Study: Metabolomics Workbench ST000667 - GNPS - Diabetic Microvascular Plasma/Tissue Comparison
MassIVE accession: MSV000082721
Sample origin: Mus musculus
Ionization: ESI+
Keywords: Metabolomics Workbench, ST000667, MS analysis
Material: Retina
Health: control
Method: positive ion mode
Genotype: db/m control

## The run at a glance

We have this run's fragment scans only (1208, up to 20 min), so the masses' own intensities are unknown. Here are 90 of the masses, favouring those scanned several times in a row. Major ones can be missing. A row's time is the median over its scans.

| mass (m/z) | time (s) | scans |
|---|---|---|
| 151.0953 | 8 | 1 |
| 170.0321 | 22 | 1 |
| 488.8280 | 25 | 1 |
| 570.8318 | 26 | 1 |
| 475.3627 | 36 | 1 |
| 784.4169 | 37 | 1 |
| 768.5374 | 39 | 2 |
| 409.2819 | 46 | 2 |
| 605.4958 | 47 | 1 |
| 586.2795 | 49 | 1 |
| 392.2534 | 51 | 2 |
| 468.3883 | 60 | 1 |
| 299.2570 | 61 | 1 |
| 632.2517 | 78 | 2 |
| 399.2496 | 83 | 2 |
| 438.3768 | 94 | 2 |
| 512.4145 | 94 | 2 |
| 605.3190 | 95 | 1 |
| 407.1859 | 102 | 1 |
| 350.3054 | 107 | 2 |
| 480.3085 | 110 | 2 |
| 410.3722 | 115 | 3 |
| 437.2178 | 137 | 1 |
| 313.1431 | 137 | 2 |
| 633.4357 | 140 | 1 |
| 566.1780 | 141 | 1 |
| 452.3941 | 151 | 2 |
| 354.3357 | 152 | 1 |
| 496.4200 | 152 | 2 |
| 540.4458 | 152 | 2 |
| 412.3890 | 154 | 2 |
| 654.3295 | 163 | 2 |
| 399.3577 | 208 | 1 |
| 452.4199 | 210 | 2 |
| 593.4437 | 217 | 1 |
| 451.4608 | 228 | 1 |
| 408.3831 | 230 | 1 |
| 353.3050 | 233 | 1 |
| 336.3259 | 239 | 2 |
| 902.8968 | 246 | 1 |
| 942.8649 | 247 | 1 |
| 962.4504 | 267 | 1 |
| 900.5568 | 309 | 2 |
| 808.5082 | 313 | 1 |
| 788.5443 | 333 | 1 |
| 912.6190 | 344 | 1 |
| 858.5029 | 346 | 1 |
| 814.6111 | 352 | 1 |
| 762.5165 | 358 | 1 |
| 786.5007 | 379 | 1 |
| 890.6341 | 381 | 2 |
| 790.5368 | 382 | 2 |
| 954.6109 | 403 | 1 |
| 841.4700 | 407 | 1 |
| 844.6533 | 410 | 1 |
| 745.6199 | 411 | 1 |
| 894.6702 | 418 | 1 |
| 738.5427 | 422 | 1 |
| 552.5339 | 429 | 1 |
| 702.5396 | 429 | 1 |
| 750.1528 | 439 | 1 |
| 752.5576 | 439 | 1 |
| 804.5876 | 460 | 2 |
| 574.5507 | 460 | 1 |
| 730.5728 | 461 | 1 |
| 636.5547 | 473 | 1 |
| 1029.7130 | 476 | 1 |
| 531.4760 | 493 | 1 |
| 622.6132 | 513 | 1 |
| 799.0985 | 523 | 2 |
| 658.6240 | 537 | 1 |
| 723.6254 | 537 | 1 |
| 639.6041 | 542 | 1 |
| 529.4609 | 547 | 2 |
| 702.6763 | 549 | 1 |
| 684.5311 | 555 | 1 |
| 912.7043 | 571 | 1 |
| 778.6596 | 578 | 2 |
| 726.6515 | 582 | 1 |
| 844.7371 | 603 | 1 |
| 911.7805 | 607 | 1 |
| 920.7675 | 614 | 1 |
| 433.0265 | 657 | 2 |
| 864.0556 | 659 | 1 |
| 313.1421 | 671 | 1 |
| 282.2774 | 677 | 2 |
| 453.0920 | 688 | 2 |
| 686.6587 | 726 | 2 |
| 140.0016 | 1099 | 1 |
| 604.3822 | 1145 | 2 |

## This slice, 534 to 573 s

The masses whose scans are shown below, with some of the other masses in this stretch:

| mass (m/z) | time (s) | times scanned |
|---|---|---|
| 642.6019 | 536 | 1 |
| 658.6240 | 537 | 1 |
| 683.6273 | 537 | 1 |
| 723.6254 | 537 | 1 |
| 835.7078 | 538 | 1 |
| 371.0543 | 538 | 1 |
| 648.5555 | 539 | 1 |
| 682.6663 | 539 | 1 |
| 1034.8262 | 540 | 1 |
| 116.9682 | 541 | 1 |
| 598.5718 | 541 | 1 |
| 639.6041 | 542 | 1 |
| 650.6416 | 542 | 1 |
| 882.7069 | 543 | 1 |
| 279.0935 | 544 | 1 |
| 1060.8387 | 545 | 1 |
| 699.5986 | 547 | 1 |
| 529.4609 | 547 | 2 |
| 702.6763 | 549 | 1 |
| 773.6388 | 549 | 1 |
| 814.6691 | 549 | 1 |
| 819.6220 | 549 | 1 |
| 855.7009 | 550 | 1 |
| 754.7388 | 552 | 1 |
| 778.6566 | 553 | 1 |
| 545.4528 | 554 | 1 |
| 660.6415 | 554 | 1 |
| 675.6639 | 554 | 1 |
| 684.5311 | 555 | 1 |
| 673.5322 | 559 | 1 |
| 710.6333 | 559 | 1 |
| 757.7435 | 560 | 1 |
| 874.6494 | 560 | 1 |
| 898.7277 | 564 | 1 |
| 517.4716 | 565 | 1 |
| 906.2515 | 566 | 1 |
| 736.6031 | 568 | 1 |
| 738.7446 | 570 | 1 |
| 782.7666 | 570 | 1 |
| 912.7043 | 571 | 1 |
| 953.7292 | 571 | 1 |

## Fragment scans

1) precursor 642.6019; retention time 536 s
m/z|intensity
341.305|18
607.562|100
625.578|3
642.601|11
Tentative composition C39H80NO5+.
Fragment ions: 341.305 = C21H41O3+; 607.562 = C39H75O4+ (H2O + NH3 lost); 642.601 = C39H80NO5+ (precursor)

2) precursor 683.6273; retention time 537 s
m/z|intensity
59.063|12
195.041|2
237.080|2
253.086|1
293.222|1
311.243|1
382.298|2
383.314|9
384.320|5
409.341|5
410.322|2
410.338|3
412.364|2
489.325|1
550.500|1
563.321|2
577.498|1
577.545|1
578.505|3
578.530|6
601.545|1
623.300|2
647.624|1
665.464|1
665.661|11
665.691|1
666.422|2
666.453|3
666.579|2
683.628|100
Composition C41H83N2O5+; not identified further. Another ion of the same compound would help confirm this.

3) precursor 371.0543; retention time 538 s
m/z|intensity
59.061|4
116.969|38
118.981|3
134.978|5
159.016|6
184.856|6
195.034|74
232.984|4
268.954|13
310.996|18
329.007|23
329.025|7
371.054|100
Reads as metal adduct ion. Confidence 0.78.

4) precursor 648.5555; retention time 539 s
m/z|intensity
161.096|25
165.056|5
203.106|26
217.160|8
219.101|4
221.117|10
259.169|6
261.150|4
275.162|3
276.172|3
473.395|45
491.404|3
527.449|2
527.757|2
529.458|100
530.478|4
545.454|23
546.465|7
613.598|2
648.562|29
Tentative composition C40H74NO5+. Confidence 0.59.
Fragment ions: 161.096 = C11H13O+; 203.106 = C13H15O2+; 217.160 = C15H21O+; 221.117 = C13H17O3+; 259.169 = C17H23O2+; 529.458 = C35H61O3+ (C5H13NO2 lost); 545.454 = C35H61O4+ (C5H13NO lost); 546.465 = C38H60NO+; 648.562 = C40H74NO5+ (precursor)

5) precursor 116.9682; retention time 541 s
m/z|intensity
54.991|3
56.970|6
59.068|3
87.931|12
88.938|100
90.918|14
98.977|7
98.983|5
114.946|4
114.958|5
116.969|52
Reads as inorganic or metal-containing ion. Confidence 0.80.

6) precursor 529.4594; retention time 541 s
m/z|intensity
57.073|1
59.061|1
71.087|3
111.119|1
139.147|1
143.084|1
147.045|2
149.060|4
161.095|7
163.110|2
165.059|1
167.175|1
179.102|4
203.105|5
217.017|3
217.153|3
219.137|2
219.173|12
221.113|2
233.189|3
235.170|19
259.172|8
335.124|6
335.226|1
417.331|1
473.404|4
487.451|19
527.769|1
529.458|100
Tentative composition C35H61O3+. A better scan would help confirm this. Confidence 0.69.
Chance of each structure for C35H60O3 [M+H]+: CCCCCCCCCCCCCCCCCCOC(=O)C=Cc1cc(C(C)(C)C)c(O)c(C(C)(C)C)c1, p=29%; none of these, p=71%
Fragment ions: 149.060 = C9H9O2+; 219.137 = C14H19O2+; 219.173 = C15H23O+; 233.189 = C16H25O+; 235.170 = C15H23O2+; 487.451 = C33H59O2+ (C2H2O lost); 529.458 = C35H61O3+ (precursor)

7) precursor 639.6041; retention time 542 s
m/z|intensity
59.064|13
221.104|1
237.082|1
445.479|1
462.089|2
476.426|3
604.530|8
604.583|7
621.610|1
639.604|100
Composition C42H80NaO2+; not identified further. Another ion of the same compound would help confirm this.

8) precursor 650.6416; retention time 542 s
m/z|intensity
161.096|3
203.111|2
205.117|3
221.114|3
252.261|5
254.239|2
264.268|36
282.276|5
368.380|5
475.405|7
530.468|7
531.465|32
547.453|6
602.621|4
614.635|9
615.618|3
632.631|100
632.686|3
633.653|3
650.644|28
Probably Cer 42:1;O2, C42H83NO3, as [M+H]+. Confidence 0.80.
Fragment ions: 264.268 = C18H34N+; 602.621 = C41H80NO+ (CH4O2 lost); 632.631 = C42H82NO2+ (H2O lost); 650.644 = C42H84NO3+ (precursor)

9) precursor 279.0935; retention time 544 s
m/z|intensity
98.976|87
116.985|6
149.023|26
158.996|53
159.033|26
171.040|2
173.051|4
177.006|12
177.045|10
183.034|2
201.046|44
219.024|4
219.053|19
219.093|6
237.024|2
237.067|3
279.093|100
Composition C18H16OP+; not identified further. Much of the strong signal is not assigned to this ion.

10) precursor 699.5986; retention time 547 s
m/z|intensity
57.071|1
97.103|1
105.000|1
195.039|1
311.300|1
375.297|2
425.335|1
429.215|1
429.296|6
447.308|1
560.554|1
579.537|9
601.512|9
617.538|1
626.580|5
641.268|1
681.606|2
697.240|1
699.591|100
Reads as inorganic or metal-containing ion. Confidence 0.80.

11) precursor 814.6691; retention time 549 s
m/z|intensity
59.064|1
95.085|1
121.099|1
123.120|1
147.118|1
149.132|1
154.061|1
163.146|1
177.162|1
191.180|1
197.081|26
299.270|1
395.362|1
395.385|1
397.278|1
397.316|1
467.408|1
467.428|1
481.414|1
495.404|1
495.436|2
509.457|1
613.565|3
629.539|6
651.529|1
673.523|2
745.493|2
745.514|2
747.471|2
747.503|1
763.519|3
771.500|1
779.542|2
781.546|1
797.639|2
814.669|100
Tentative composition C54H88NO4+. Confidence 0.65.
Fragment ions: 149.132 = C11H17+; 197.081 = C10H13O4+; 467.408 = C29H55O4+; 509.457 = C32H61O4+; 629.539 = C40H71NO4+•; 673.523 = C45H69O4+ (C9H19N lost); 797.639 = C54H85O4+ (NH3 lost); 814.669 = C54H88NO4+ (precursor)

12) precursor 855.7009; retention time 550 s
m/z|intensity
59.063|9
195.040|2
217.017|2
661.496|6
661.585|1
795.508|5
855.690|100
Tentative composition C52H96NaO7+. Another ion of the same compound would help confirm this.

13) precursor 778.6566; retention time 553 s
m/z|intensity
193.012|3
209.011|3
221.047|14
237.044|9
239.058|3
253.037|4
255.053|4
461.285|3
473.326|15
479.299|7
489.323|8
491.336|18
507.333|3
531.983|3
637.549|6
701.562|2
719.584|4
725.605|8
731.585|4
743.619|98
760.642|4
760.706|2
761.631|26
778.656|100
Precursor loses NH3 to 761.631, H2O + NH3 to 743.619.

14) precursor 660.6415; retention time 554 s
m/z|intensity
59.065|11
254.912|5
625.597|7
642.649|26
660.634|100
Reads as inorganic or metal-containing ion. Confidence 0.65.

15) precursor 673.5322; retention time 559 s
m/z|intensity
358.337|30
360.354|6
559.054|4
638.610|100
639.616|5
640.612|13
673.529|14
Reads as inorganic or metal-containing ion. Confidence 0.80.

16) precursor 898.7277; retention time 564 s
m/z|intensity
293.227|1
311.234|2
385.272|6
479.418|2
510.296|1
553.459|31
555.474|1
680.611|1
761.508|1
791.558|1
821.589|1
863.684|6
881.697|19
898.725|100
Tentative composition C59H96NO5+.
Fragment ions: 293.227 = C22H29+; 385.272 = C25H37O3+; 553.459 = C37H61O3+; 881.697 = C59H93O5+ (NH3 lost); 898.725 = C59H96NO5+ (precursor)

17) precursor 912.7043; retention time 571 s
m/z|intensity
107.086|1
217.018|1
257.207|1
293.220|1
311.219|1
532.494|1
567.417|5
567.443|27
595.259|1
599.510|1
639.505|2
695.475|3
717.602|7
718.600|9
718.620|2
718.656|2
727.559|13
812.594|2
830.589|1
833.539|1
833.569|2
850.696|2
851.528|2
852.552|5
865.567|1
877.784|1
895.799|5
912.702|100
Tentative composition C59H94NO6+. Confidence 0.76.
Fragment ions: 567.417 = C40H55O2+; 567.443 = C37H59O4+; 717.602 = C45H81O6+ (C14H13N lost); 718.600 = C44H80NO6+ (C15H14 lost); 912.702 = C59H94NO6+ (precursor)

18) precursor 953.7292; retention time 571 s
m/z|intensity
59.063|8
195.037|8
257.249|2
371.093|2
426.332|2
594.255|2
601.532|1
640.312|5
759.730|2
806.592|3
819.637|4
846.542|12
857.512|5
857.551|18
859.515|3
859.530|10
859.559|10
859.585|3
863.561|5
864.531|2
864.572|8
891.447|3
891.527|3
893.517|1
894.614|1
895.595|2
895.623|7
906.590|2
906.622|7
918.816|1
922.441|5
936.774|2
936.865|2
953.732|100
Tentative composition C61H97N2O6+. Another ion of the same compound would help confirm this.

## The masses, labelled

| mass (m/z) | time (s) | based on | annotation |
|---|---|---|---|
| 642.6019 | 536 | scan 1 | tentatively C39H80NO5+ |
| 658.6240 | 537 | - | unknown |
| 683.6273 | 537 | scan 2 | probably C41H83N2O5+ |
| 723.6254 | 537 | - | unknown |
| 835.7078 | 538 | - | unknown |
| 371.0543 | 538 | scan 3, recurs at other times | probably a metal adduct ion (perhaps background, or a peak's tail) |
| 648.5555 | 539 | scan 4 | tentatively C40H74NO5+ |
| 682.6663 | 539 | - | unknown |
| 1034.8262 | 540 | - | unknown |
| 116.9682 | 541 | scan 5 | probably an inorganic or metal-containing ion |
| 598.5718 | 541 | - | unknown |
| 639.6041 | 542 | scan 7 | probably C42H80NaO2+ |
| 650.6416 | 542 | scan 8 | likely Cer 42:1;O2, C42H83NO3 [M+H]+ |
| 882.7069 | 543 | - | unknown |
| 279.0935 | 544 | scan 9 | probably C18H16OP+ (the spectrum may be mixed) |
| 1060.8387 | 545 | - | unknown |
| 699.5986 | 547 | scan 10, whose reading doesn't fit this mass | unknown |
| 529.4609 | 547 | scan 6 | tentatively C35H61O3+ |
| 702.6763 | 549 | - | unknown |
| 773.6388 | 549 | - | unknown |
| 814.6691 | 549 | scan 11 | tentatively C54H88NO4+ |
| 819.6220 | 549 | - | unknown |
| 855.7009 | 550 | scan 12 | tentatively C52H96NaO7+ |
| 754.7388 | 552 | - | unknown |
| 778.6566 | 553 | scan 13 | unknown |
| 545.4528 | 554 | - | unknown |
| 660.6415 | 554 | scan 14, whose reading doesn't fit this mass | unknown |
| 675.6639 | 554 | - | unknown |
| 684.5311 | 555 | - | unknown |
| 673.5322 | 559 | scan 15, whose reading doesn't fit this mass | unknown |
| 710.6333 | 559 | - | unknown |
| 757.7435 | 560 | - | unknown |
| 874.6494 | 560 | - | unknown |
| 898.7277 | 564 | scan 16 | tentatively C59H96NO5+ |
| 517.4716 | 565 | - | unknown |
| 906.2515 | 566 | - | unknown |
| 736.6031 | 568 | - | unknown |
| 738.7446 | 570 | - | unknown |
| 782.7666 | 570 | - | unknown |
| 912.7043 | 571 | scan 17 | tentatively C59H94NO6+ |
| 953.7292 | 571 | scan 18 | tentatively C61H97N2O6+ |